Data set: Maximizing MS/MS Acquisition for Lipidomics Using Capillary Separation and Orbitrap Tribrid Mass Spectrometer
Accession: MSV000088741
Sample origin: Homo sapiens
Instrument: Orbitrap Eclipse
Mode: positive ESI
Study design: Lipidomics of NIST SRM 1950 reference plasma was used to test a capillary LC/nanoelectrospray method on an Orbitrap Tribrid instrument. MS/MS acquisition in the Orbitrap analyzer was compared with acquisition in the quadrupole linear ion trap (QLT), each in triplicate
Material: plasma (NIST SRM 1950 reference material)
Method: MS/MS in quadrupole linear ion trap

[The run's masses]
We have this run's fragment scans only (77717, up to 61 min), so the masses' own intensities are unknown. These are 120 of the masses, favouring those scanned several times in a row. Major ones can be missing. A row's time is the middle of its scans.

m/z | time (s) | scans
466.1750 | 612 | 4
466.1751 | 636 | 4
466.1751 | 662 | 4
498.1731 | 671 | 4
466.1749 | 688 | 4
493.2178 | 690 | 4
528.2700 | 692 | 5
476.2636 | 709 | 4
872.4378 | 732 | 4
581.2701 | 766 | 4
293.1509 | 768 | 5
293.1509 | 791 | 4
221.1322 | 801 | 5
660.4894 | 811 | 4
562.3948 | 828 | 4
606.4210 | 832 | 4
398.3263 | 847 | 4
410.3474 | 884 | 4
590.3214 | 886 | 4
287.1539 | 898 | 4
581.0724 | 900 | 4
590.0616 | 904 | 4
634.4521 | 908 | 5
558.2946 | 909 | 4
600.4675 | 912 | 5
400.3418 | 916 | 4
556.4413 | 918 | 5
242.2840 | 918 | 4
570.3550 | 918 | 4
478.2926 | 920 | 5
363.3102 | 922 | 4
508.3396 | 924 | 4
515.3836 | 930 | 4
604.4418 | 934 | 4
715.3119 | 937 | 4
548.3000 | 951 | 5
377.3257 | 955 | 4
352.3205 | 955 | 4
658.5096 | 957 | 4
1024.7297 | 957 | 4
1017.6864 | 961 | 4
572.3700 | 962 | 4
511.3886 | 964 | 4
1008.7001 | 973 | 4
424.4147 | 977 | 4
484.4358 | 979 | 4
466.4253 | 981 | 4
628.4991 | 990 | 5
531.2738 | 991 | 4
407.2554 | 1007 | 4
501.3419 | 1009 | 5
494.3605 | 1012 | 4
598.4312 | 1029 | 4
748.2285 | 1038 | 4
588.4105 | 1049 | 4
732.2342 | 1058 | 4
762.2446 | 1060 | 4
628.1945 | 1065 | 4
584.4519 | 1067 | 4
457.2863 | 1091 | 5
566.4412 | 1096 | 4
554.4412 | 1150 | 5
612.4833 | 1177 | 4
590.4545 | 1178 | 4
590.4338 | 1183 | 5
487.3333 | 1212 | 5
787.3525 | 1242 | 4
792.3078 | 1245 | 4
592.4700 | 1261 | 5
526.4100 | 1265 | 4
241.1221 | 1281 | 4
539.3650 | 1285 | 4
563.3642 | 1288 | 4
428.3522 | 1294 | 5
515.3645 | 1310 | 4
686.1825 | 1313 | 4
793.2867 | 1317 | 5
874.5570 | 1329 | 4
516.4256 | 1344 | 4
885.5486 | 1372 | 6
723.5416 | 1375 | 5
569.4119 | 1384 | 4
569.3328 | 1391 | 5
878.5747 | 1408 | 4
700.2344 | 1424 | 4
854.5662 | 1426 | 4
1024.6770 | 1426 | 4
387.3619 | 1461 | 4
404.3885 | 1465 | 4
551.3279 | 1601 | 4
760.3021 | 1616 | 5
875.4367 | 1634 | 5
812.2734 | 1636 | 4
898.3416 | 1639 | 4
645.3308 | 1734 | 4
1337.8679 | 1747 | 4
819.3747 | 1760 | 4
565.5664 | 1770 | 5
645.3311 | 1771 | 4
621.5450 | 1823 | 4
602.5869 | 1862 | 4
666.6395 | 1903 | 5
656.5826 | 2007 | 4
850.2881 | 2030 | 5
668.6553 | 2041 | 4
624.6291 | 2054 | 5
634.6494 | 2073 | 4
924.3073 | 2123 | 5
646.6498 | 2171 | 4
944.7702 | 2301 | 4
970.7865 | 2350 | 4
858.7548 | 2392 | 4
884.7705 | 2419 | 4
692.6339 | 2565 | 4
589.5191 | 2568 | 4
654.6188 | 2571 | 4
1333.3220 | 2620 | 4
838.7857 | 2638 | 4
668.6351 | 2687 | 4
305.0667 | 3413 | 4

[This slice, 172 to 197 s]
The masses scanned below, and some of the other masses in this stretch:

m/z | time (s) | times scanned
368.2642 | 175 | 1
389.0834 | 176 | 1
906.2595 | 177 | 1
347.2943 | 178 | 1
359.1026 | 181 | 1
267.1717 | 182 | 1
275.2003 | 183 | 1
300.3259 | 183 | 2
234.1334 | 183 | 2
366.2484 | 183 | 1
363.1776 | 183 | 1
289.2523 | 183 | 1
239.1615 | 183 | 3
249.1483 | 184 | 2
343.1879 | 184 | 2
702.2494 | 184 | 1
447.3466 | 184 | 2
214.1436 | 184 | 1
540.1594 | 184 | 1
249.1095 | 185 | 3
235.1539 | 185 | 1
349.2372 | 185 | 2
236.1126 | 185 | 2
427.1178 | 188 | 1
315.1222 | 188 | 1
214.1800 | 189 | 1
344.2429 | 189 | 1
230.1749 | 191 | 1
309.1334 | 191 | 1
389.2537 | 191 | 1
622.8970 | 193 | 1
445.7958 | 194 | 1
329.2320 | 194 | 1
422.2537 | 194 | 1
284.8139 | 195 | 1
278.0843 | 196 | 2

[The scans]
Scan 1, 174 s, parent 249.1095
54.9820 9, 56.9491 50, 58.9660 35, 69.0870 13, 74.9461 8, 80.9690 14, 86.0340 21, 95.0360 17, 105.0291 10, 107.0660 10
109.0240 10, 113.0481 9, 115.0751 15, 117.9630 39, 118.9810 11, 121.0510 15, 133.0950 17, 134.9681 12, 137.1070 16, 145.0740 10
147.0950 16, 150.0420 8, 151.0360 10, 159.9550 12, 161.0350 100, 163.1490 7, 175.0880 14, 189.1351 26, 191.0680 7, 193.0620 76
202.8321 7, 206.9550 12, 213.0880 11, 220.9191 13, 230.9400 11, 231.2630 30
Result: Ion formula probably C12H18NaO4+.

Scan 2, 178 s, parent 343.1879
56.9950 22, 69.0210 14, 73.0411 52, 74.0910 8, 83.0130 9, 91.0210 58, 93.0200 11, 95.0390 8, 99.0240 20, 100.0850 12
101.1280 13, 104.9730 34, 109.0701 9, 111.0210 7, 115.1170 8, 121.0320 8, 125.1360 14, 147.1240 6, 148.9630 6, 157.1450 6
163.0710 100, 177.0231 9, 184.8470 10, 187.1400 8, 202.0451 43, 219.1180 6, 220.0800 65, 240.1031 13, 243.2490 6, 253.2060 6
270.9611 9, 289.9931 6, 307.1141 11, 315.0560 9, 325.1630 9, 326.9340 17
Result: Not annotated.

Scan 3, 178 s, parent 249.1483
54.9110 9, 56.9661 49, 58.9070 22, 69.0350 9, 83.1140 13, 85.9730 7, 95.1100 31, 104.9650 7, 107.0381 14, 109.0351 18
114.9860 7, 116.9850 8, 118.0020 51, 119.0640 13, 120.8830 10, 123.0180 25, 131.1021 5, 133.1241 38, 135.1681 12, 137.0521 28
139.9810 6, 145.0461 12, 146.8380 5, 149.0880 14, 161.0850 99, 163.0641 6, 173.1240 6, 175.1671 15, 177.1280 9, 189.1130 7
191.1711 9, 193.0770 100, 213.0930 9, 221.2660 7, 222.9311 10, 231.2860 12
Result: Ion formula probably C15H21O3+. This scan alone may not settle the call. Some main peaks are unassigned, so the spectrum may be mixed.

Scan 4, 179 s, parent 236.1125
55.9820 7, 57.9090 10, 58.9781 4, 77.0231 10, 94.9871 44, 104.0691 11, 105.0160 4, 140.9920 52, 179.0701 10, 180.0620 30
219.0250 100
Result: Mass differences fit C5H8O4 to 104.0691.

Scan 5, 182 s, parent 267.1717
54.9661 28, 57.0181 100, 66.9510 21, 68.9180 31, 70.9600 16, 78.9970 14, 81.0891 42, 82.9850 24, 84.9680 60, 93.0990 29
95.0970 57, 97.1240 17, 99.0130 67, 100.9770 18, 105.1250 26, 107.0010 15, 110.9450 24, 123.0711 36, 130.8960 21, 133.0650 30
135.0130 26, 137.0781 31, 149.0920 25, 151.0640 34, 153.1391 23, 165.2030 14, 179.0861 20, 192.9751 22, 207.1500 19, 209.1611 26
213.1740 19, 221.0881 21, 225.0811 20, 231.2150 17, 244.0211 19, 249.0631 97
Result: Mass differences fit C2H4O2 to 207.1500.

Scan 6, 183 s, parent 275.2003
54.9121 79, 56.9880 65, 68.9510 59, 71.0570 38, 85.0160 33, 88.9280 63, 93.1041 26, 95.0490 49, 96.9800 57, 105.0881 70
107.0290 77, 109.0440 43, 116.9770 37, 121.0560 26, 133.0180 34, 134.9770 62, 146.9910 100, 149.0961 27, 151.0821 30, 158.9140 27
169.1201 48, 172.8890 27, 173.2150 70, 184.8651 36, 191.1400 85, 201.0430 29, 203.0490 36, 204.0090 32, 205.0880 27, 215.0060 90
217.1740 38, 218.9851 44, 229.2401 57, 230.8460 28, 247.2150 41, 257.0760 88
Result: Unassigned.

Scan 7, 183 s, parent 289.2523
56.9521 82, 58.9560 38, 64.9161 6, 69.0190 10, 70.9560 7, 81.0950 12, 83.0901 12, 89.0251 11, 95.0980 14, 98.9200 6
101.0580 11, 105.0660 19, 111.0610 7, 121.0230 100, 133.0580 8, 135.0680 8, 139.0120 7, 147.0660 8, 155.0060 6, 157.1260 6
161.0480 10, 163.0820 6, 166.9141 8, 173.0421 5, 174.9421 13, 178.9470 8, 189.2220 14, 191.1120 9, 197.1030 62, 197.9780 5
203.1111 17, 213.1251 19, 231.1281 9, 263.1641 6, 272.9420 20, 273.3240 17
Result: No annotation.

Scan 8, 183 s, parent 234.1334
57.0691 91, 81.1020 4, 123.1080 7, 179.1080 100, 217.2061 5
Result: Ion formula probably C10H20NO5+. Some main peaks are unassigned, so the spectrum may be mixed.

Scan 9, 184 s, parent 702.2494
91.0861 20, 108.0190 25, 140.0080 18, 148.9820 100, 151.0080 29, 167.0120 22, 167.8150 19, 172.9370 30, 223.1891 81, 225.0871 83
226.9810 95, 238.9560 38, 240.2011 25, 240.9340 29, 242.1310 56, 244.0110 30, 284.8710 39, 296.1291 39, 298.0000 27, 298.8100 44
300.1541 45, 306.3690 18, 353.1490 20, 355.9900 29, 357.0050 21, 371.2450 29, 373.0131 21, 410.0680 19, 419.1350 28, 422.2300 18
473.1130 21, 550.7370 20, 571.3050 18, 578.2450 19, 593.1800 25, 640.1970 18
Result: No confident match or formula.

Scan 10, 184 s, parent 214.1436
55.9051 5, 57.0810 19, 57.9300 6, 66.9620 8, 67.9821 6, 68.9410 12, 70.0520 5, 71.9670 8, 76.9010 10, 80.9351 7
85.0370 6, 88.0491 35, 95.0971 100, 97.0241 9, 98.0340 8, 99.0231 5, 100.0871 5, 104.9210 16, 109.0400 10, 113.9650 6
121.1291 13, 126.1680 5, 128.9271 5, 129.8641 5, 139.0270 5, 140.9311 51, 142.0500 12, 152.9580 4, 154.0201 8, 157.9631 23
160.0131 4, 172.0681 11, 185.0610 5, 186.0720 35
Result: Ion formula probably C11H20NO3+. Some main peaks are unassigned, so the spectrum may be mixed.

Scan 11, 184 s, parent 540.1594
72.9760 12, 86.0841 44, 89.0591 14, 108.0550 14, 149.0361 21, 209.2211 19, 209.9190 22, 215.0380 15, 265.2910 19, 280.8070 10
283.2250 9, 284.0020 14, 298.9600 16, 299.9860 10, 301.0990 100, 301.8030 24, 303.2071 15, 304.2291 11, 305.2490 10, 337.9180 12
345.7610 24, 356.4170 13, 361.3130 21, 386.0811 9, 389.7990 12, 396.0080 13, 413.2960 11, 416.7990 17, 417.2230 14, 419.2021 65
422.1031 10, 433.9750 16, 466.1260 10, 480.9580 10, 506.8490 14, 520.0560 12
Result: Unassigned.

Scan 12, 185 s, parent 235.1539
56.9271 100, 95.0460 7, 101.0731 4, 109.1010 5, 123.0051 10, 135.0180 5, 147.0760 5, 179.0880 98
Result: Unknown.

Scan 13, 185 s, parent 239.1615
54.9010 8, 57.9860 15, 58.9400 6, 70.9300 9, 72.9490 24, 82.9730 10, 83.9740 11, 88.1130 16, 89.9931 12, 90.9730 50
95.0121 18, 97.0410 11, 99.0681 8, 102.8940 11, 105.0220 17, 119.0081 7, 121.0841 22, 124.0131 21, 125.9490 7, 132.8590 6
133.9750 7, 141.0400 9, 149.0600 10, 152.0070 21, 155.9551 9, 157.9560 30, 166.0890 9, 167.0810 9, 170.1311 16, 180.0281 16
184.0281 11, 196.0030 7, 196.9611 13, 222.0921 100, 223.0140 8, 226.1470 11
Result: No confident match or formula.

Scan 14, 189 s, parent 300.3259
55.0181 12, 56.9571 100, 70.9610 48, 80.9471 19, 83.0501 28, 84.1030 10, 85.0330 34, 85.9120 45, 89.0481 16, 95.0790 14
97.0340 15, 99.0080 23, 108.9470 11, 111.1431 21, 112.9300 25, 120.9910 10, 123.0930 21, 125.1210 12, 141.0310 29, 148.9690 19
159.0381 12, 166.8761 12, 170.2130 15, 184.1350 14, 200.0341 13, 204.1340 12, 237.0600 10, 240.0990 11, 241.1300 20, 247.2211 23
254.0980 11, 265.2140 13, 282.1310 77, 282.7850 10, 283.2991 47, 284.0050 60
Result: Ion formula probably C19H42NO+. Some main peaks are unassigned, so the spectrum may be mixed.

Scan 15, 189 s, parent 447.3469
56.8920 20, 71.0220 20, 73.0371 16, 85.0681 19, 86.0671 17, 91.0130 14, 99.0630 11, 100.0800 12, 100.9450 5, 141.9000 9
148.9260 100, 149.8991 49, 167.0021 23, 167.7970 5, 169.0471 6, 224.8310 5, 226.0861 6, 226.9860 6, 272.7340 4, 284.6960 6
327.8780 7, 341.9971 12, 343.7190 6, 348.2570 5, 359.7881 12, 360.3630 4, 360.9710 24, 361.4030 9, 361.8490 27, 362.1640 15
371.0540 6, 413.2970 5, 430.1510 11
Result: Ion formula probably C28H47O4+. Some main peaks are unassigned, so the spectrum may be mixed.

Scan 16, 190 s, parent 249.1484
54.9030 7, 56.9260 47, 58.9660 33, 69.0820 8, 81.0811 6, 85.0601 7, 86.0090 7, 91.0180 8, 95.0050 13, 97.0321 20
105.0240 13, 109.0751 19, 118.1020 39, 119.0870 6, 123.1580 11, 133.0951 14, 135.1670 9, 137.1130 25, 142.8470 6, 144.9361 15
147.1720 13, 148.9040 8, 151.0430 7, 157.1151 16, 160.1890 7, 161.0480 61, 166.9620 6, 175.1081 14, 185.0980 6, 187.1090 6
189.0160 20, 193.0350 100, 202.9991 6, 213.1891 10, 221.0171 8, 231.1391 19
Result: Ion formula probably C15H21O3+. Some main peaks are unassigned, so the spectrum may be mixed.

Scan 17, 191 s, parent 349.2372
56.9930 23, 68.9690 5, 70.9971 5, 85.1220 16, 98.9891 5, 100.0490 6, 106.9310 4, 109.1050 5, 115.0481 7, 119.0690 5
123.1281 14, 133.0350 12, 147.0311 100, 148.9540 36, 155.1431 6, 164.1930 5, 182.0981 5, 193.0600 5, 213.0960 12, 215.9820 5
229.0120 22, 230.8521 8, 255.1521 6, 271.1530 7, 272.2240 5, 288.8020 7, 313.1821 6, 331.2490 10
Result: Ion formula probably C21H33O4+. Some main peaks are unassigned, so the spectrum may be mixed.

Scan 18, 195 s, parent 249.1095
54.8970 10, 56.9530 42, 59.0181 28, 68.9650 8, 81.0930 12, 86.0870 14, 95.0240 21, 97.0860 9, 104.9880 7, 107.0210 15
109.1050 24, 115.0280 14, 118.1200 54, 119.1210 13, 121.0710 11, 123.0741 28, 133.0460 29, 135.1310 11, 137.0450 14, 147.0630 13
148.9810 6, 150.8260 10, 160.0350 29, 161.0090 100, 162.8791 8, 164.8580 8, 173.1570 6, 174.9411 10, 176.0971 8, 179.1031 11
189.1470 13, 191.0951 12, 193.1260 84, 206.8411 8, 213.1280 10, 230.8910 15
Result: Ion formula probably C12H18NaO4+. This scan alone may not settle the call. Some main peaks are unassigned, so the spectrum may be mixed.

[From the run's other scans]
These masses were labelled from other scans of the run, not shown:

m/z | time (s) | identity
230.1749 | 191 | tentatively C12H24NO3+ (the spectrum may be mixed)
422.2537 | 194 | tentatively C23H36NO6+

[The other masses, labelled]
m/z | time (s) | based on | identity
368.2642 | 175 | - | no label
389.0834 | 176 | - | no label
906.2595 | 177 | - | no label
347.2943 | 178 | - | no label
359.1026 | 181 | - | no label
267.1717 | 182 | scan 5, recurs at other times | no label (perhaps background, or a peak's tail)
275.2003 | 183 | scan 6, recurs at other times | no label (perhaps background, or a peak's tail)
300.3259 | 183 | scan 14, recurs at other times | tentatively C19H42NO+ (the spectrum may be mixed) (perhaps background, or a peak's tail)
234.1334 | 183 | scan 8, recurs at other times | tentatively C10H20NO5+ (the spectrum may be mixed) (perhaps background, or a peak's tail)
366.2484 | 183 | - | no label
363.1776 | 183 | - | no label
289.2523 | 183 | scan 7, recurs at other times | no label (perhaps background, or a peak's tail)
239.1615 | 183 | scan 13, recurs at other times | no label (perhaps background, or a peak's tail)
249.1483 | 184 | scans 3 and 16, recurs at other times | tentatively C15H21O3+ (the spectrum may be mixed) (perhaps background, or a peak's tail)
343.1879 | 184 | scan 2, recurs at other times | no label (perhaps background, or a peak's tail)
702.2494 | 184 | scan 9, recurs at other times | no label (perhaps background, or a peak's tail)
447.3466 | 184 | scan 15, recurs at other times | tentatively C28H47O4+ (the spectrum may be mixed) (perhaps background, or a peak's tail)
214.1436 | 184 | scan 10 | tentatively C11H20NO3+ (the spectrum may be mixed)
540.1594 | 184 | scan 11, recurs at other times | no label (perhaps background, or a peak's tail)
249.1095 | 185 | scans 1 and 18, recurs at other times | tentatively C12H18NaO4+ (perhaps background, or a peak's tail)
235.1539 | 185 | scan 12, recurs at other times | no label (perhaps background, or a peak's tail)
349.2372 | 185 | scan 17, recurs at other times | tentatively C21H33O4+ (the spectrum may be mixed) (perhaps background, or a peak's tail)
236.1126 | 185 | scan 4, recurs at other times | no label (perhaps background, or a peak's tail)
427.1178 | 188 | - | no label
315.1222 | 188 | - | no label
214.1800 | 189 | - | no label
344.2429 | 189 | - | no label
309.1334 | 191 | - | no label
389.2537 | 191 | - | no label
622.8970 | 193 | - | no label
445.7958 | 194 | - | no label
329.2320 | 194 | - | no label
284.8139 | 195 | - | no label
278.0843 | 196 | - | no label